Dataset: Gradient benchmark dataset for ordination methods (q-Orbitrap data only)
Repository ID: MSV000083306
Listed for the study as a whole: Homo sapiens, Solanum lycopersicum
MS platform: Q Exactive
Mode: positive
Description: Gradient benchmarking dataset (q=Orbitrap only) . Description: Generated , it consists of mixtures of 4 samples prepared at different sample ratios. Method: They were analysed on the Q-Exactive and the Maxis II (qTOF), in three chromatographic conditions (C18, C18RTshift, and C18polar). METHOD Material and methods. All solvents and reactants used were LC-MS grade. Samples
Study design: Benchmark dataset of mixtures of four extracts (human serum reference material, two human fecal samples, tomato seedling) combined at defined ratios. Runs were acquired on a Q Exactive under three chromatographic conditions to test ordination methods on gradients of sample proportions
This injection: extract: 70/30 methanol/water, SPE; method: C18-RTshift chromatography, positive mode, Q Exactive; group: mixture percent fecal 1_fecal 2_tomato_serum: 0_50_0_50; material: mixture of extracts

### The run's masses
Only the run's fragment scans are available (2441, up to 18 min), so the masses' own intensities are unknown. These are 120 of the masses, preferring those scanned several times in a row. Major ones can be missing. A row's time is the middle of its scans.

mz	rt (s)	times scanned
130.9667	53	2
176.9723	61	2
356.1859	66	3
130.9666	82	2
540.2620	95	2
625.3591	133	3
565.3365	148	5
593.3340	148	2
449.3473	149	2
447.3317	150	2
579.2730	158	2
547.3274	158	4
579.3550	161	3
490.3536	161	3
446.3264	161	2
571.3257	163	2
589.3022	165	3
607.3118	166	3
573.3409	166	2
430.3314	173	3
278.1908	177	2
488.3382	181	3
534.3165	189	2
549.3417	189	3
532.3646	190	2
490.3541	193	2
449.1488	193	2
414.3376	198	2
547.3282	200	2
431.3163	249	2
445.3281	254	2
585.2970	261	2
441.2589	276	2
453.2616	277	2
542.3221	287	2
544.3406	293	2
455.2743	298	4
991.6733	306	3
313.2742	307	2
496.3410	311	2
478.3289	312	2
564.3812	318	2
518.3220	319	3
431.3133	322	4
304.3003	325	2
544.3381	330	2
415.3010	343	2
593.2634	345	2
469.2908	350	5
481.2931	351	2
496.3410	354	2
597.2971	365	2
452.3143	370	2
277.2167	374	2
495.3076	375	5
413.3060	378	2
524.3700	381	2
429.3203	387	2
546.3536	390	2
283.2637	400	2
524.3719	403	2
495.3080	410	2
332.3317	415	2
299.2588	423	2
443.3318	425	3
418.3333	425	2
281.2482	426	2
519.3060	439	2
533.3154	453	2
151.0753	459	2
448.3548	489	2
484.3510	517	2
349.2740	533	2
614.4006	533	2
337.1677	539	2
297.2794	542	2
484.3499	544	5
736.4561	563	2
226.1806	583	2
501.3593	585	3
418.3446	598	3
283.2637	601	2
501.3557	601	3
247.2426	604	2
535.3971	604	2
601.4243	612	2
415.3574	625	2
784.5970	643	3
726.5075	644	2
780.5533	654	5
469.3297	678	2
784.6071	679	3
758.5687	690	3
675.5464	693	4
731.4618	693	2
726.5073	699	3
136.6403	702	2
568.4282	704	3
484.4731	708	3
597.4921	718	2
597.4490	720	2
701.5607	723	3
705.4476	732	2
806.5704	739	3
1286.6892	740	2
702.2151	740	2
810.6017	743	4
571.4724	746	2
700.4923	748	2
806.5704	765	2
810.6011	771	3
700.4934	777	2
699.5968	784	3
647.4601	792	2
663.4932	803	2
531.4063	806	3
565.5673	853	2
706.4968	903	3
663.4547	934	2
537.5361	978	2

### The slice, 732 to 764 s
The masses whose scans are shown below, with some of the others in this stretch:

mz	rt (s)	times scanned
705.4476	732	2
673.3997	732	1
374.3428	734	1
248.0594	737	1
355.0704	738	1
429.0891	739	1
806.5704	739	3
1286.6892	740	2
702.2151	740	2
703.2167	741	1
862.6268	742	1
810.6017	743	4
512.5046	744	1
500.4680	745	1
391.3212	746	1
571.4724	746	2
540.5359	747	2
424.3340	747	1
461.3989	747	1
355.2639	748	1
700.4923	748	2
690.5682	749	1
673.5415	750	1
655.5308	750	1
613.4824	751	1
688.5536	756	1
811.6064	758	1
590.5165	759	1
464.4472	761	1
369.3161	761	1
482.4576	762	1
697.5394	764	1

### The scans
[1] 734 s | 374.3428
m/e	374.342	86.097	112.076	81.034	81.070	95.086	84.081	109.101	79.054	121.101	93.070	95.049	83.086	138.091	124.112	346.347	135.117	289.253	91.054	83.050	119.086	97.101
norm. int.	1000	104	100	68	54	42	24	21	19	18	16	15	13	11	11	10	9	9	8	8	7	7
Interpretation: Likely formula C25H43NO ([M+H]+, ion C25H44NO+). Class: Piperidines.
Annotated peaks: 79.054 C6H7+ | 81.034 C5H5O+ | 81.070 C6H9+ | 83.050 C5H7O+ | 83.086 C6H11+ | 84.081 C5H10N+ | 86.097 C5H12N+ | 91.054 C7H7+ | 93.070 C7H9+ | 95.049 C6H7O+ | 95.086 C7H11+ | 97.101 C7H13+ | 109.101 C8H13+ | 112.076 C6H10NO+ | 119.086 C9H11+ | 124.112 C8H14N+ | 135.117 C10H15+ | 138.091 C8H12NO+ | 289.253 C20H33O+ loss of C5H11N | 346.347 C24H44N+ loss of CO | 374.342 precursor

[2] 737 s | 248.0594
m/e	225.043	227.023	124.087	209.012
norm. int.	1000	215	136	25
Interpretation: Likely siloxane background ion.

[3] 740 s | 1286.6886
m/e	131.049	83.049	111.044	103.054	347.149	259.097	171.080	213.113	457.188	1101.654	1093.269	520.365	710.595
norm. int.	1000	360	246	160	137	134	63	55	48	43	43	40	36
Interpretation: Likely formula C64H100O25 ([M+NH4]+, ion C64H104NO25+). Class: Organooxygen compounds.
Structure candidates for C64H100O25 [M+NH4]+, most likely first: CCCCCC1CCCCCCCCCC(=O)OC2C(O)C(OC(C)C2OC2OC(C)C(OC3OC(C)C(OC(=O)C(C)C)C(OC(=O)C=Cc4ccccc4)C3O)C(OC3OC(C)C(O)C(O)C3O)C2OC(=O)C(C)CC)OC2C(O1)OC(C)C(O)C2O: 0.13 | CCCCCC1CCCCCCCCCC(=O)OC2C(OC(C)C(OC3OC(C)C(OC4OC(C)C(OC(=O)C(C)C)C(OC(=O)C=Cc5ccccc5)C4O)C(OC4OC(C)C(O)C(O)C4O)C3OC(=O)C(C)CC)C2O)OC2C(O1)OC(C)C(O)C2O: 0.13 | CCCCCC1CCCCCCCCCC(=O)OC2C(O)C(OC(C)C2OC2OC(C)C(OC3OC(C)C(O)C(OC(=O)C(C)C)C3OC(=O)C=Cc3ccccc3)C(OC3OC(C)C(O)C(O)C3O)C2OC(=O)C(C)CC)OC2C(O1)OC(C)C(O)C2O: 0.07 | CCCCCC1CCCCCCCCCC(=O)OC2C(OC(C)C(OC3OC(C)C(OC4OC(C)C(OC(=O)C(C)C)C(O)C4OC(=O)C=Cc4ccccc4)C(OC4OC(C)C(O)C(O)C4O)C3OC(=O)C(C)CC)C2O)OC2OC(C)C(O)C(O)C2O1: 0.05 | not listed: 0.62
Annotated peaks: 83.049 C5H7O+ | 103.054 C8H7+ | 111.044 C6H7O2+ | 131.049 C9H7O+ | 171.080 C12H11O+ | 213.113 C11H17O4+ | 259.097 C15H15O4+ | 347.149 C19H23O6+

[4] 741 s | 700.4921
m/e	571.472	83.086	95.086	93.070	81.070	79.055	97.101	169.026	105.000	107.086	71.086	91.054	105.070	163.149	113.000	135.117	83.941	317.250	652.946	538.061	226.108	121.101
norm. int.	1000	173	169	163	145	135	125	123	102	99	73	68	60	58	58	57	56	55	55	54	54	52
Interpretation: Likely formula C38H67O8P ([M+NH4]+, ion C38H71NO8P+).
Structure candidates for C38H67O8P [M+NH4]+, most likely first: CCC=CCC=CCC=CCCCCCCCC(=O)OC(COC(=O)CCCCCCCC=CCCCCCC)COP(=O)(O)OC: 0.28 | CCC=CCC=CCC=CCCCCCC(=O)OC(COC(=O)CCCCCCCC=CCCCCCCCC)COP(=O)(O)OC: 0.22 | CCC=CCC=CCC=CCCCCCCCCCC(=O)OC(COC(=O)CCCCCCCC=CCCCC)COP(=O)(O)OC: 0.06 | not listed: 0.44
Annotated peaks: 71.086 C5H11+ | 79.055 C6H7+ | 81.070 C6H9+ | 83.086 C6H11+ | 91.054 C7H7+ | 93.070 C7H9+ | 95.086 C7H11+ | 97.101 C7H13+ | 105.070 C8H9+ | 107.086 C8H11+ | 113.000 CH6O4P+ | 135.117 C10H15+ | 169.026 C4H10O5P+ | 226.108 C11H16NO4+ | 571.472 C37H63O4+

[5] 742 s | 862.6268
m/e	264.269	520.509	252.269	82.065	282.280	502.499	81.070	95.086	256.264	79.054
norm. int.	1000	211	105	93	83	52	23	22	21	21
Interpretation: Likely formula C46H87NO13 ([M+H]+, ion C46H88NO13+). Class: Sphingolipids.
Annotated peaks: 82.065 C5H8N+ | 252.269 C17H34N+ | 264.269 C18H34N+ | 282.280 C18H36NO+ | 502.499 C34H64NO+ | 520.509 C34H66NO2+

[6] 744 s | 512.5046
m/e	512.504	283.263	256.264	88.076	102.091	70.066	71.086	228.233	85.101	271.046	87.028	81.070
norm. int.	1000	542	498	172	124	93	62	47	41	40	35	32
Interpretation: The ion is C32H66NO3+.
Annotated peaks: 70.066 C4H8N+ | 71.086 C5H11+ | 81.070 C6H9+ | 85.101 C6H13+ | 88.076 C4H10NO+ | 102.091 C5H12NO+ | 228.233 C14H30NO+ | 256.264 C16H34NO+ | 283.263 C18H35O2+ | 512.504 precursor

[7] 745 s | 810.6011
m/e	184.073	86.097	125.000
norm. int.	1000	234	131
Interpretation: PC 38:4, C46H84NO8P, [M+H]+; phosphatidylcholine by its class-specific fragments. Sum composition; the individual chains are not resolved.
Annotated peaks: 86.097 C5H12N+ | 125.000 C2H6O4P+ | 184.073 C5H15NO4P+

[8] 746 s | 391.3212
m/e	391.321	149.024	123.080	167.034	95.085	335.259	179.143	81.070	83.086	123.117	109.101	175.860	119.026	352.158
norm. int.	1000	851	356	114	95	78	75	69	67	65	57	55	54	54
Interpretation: Tentative composition C25H43O3+.

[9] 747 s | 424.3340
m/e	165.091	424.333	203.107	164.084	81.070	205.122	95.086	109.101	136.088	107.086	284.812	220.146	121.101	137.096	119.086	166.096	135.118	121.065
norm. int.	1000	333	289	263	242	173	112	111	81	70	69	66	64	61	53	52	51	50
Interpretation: Precursor ion composition C29H44O2+; no structure assigned.
Annotated peaks: 81.070 C6H9+ | 95.086 C7H11+ | 107.086 C8H11+ | 109.101 C8H13+ | 119.086 C9H11+ | 121.065 C8H9O+ | 135.118 C10H15+ | 137.096 C9H13O+ | 164.084 C10H12O2+• | 165.091 C10H13O2+ | 203.107 C13H15O2+ | 205.122 C13H17O2+ | 424.333 precursor

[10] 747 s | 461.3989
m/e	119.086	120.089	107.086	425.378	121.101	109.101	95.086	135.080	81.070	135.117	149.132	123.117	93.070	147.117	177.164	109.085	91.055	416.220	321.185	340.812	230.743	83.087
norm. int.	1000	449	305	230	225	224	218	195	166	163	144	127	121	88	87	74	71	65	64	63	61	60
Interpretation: Likely formula C30H52O3 ([M+H]+, ion C30H53O3+). Class: Prenol lipids.
Structure candidates for C30H52O3 [M+H]+, most likely first: Protopanaxadiol, CC(C)=CCCC(C)(O)C1CCC2(C)C1C(O)CC1C3(C)CCC(O)C(C)(C)C3CCC12C: 0.35 | Neopanaxadiol, CC(=CCCC(C)(C)O)C1CCC2(C)C1C(O)CC1C3(C)CCC(O)C(C)(C)C3CCC12C: 0.07 | Panaxadiol, CC1(C)CCCC(C)(C2CCC3(C)C2C(O)CC2C4(C)CCC(O)C(C)(C)C4CCC23C)O1: 0.05 | not listed: 0.53
Annotated peaks: 81.070 C6H9+ | 91.055 C7H7+ | 93.070 C7H9+ | 95.086 C7H11+ | 107.086 C8H11+ | 109.101 C8H13+ | 119.086 C9H11+ | 123.117 C9H15+ | 135.080 C9H11O+ | 135.117 C10H15+ | 147.117 C11H15+ | 149.132 C11H17+ | 177.164 C13H21+ | 425.378 C30H49O+ loss of 2 H2O

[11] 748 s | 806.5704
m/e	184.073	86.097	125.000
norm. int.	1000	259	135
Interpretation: Fragments are those of a phosphatidylcholine. Mass fits PC 38:6, C46H80NO8P, as [M+H]+. Only the total of carbons and double bonds is known.
Annotated peaks: 86.097 C5H12N+ | 125.000 C2H6O4P+ | 184.073 C5H15NO4P+

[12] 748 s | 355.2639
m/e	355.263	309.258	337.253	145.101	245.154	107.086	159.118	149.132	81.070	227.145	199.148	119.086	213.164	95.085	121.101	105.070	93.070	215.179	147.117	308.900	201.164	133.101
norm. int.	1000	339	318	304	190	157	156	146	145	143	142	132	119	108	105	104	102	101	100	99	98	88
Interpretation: The ion is C24H35O2+. Class: Steroids and steroid derivatives.
Annotated peaks: 81.070 C6H9+ | 93.070 C7H9+ | 95.085 C7H11+ | 105.070 C8H9+ | 107.086 C8H11+ | 119.086 C9H11+ | 133.101 C10H13+ | 145.101 C11H13+ | 147.117 C11H15+ | 149.132 C11H17+ | 159.118 C12H15+ loss of C12H20O2 | 199.148 C15H19+ loss of C9H16O2 | 201.164 C15H21+ loss of C9H14O2 | 213.164 C16H21+ loss of C8H14O2 | 215.179 C16H23+ loss of C8H12O2 | 245.154 C16H21O2+ loss of C8H14 | 309.258 C23H33+ loss of CH2O2 | 337.253 C24H33O+ loss of H2O | 355.263 precursor

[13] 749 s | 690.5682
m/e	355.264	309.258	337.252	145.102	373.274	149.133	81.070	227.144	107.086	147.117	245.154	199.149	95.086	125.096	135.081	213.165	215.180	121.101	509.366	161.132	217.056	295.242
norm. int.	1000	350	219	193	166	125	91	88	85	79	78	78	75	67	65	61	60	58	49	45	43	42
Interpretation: Likely formula C42H72O6 ([M+NH4]+, ion C42H76NO6+). Class: Steroids and steroid derivatives.
Structure candidates for C42H72O6 [M+NH4]+, most likely first: CCCCCCCCC=CCCCCCCCC(=O)OC1CCC2(C)C(C1)CC(O)C1C2CC(O)C2(C)C(C(C)CCC(=O)O)CCC12: 0.12 | CCCCCCC(O)CCCCCCCCCCC(=O)OC1CCC2(C)C(CCC3C2CC(=O)C2(C)C(C(C)CCC(=O)O)CCC32)C1 (in silico): 0.05 | not listed: 0.83
Annotated peaks: 81.070 C6H9+ | 95.086 C7H11+ | 107.086 C8H11+ | 125.096 C8H13O+ | 135.081 C9H11O+ | 145.102 C11H13+ | 147.117 C11H15+ | 149.133 C11H17+ | 161.132 C12H17+ | 199.149 C15H19+ | 213.165 C16H21+ | 215.180 C16H23+ | 227.144 C16H19O+ | 245.154 C16H21O2+ | 295.242 C22H31+ | 309.258 C23H33+ | 355.264 C24H35O2+ | 373.274 C24H37O3+

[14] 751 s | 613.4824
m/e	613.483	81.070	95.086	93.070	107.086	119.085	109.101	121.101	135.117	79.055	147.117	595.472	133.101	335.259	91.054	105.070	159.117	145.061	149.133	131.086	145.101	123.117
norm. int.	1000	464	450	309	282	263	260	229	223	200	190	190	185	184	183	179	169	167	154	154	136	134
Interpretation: Likely formula C39H64O5 ([M+H]+, ion C39H65O5+). Class: Glycerolipids.
Annotated peaks: 79.055 C6H7+ | 81.070 C6H9+ | 91.054 C7H7+ | 93.070 C7H9+ | 95.086 C7H11+ | 105.070 C8H9+ | 107.086 C8H11+ | 109.101 C8H13+ | 119.085 C9H11+ | 123.117 C9H15+ | 131.086 C10H11+ | 133.101 C10H13+ | 135.117 C10H15+ | 145.101 C11H13+ | 147.117 C11H15+ | 149.133 C11H17+ | 159.117 C12H15+ | 335.259 C21H35O3+ | 595.472 C39H63O4+ loss of H2O | 613.483 precursor

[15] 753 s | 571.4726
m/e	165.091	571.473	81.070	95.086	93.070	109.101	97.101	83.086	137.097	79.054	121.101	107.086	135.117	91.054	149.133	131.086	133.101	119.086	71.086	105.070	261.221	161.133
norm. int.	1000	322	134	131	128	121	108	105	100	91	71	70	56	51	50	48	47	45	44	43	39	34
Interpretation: Tentative composition C37H63O4+.
Annotated peaks: 71.086 C5H11+ | 79.054 C6H7+ | 81.070 C6H9+ | 83.086 C6H11+ | 91.054 C7H7+ | 93.070 C7H9+ | 95.086 C7H11+ | 97.101 C7H13+ | 105.070 C8H9+ | 107.086 C8H11+ | 109.101 C8H13+ | 119.086 C9H11+ | 131.086 C10H11+ | 133.101 C10H13+ | 135.117 C10H15+ | 137.097 C9H13O+ | 149.133 C11H17+ | 165.091 C10H13O2+ | 571.473 precursor

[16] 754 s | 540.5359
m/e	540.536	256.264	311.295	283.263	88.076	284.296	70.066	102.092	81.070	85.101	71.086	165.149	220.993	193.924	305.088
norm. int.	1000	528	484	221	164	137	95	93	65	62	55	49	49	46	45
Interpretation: The ion is C34H70NO3+.
Annotated peaks: 70.066 C4H8N+ | 71.086 C5H11+ | 81.070 C6H9+ | 85.101 C6H13+ | 88.076 C4H10NO+ | 102.092 C5H12NO+ | 256.264 C16H34NO+ | 283.263 C18H35O2+ | 284.296 C18H38NO+ | 311.295 C20H39O2+ | 540.536 precursor

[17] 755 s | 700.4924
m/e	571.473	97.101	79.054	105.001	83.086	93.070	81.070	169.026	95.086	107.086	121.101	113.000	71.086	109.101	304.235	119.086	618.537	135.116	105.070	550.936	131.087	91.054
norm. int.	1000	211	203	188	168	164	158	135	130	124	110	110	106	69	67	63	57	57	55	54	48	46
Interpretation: Likely formula C38H67O8P ([M+NH4]+, ion C38H71NO8P+).
Structure candidates for C38H67O8P [M+NH4]+, most likely first: CCC=CCC=CCC=CCCCCCCCC(=O)OC(COC(=O)CCCCCCCC=CCCCCCC)COP(=O)(O)OC: 0.28 | CCC=CCC=CCC=CCCCCCC(=O)OC(COC(=O)CCCCCCCC=CCCCCCCCC)COP(=O)(O)OC: 0.22 | CCC=CCC=CCC=CCCCCCCCCCC(=O)OC(COC(=O)CCCCCCCC=CCCCC)COP(=O)(O)OC: 0.06 | not listed: 0.44
Annotated peaks: 71.086 C5H11+ | 79.054 C6H7+ | 81.070 C6H9+ | 83.086 C6H11+ | 91.054 C7H7+ | 93.070 C7H9+ | 95.086 C7H11+ | 97.101 C7H13+ | 105.070 C8H9+ | 107.086 C8H11+ | 109.101 C8H13+ | 113.000 CH6O4P+ | 119.086 C9H11+ | 135.116 C10H15+ | 169.026 C4H10O5P+ | 571.473 C37H63O4+

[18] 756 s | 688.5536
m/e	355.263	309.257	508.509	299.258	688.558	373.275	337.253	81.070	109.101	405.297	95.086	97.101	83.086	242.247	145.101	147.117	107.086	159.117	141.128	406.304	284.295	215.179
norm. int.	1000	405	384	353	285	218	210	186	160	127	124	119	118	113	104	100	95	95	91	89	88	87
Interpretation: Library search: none. Candidate ion formulas, none certain: C42H74NO6+, score 0.52. If C42H74NO6+: assigned ions: 508.509 C33H66NO2+, 373.275 C24H37O3+, 355.263 C24H35O2+, 337.253 C24H33O+, 309.257 C23H33+, 299.258 C18H35O3+, 284.295 C18H38NO+, 215.179 C16H23+, 159.117 C12H15+, 147.117 C11H15+, 145.101 C11H13+, 141.128 C9H17O+, 109.101 C8H13+, 107.086 C8H11+, 97.101 C7H13+, 95.086 C7H11+, 83.086 C6H11+, 81.070 C6H9+.

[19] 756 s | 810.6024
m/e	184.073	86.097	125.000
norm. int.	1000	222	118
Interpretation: Fragments are those of a phosphatidylcholine. Mass fits PC 38:4, C46H84NO8P, as [M+H]+. Sum composition; the individual chains are not resolved.
Annotated peaks: 86.097 C5H12N+ | 125.000 C2H6O4P+ | 184.073 C5H15NO4P+

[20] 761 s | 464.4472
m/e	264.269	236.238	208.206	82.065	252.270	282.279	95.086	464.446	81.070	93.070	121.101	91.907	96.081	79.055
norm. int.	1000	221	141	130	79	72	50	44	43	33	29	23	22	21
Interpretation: Lipid: Cer 18:1;O2/12:0 (C30H59NO3, [M+H-H2O]+).
Annotated peaks: 81.070 C6H9+ | 82.065 C5H8N+ | 95.086 C7H11+ | 208.206 C14H26N+ | 236.238 C16H30N+ | 252.270 C17H34N+ | 264.269 C18H34N+ | 282.279 C18H36NO+ loss of C12H22O | 464.446 precursor

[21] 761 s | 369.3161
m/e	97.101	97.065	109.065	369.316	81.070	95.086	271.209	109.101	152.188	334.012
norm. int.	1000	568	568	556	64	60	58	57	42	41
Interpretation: The ion is C26H41O+. Class: Steroids and steroid derivatives.
Annotated peaks: 81.070 C6H9+ | 95.086 C7H11+ | 97.065 C6H9O+ | 97.101 C7H13+ | 109.065 C7H9O+ | 109.101 C8H13+ | 369.316 precursor

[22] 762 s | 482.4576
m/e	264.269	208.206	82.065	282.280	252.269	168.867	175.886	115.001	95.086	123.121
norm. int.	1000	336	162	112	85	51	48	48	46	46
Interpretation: Fragments are those of a ceramide. Mass fits Cer 30:1;O2, C30H59NO3, as [M+H]+.
Annotated peaks: 82.065 C5H8N+ | 95.086 C7H11+ | 208.206 C14H26N+ | 252.269 C17H34N+ | 264.269 C18H34N+ | 282.280 C18H36NO+

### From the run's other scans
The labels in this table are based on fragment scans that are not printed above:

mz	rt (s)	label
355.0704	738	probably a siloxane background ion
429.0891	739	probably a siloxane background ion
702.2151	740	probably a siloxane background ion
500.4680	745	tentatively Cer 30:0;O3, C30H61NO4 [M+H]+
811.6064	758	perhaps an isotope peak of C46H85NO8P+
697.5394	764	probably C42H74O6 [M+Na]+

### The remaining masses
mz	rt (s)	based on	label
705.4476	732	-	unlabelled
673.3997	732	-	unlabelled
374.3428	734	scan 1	probably C25H43NO [M+H]+
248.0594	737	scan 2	probably a siloxane background ion
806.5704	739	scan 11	PC 38:6, C46H80NO8P [M+H]+
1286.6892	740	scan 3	probably C64H100O25 [M+NH4]+
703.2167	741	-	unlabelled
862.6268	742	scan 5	probably C46H87NO13 [M+H]+
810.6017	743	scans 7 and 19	PC 38:4, C46H84NO8P [M+H]+
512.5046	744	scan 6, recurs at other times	C32H66NO3+ (perhaps background, or a peak's tail)
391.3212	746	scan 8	tentatively C25H43O3+
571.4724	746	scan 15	tentatively C37H63O4+
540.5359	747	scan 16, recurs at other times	C34H70NO3+ (perhaps background, or a peak's tail)
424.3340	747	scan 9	C29H44O2+
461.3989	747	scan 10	probably C30H52O3 [M+H]+
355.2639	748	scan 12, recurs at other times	C24H35O2+ (perhaps background, or a peak's tail)
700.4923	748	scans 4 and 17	probably C38H67O8P [M+NH4]+
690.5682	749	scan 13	probably C42H72O6 [M+NH4]+
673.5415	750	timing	probably [M+H]+ of the molecule that gives 690.5682 (C42H72O6)
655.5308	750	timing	probably [M+H-H2O]+ of the molecule that gives 690.5682 (C42H72O6)
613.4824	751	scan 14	probably C39H64O5 [M+H]+
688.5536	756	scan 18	unlabelled
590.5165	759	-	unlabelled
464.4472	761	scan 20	Cer 18:1;O2/12:0, C30H59NO3 [M+H-H2O]+
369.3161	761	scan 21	C26H41O+
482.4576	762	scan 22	Cer 30:1;O2, C30H59NO3 [M+H]+

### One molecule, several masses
- At 749 s, 3 masses probably come from one molecule, C42H72O6: 690.5682 [M+NH4]+, 673.5415 [M+H]+ and 655.5308 [M+H-H2O]+.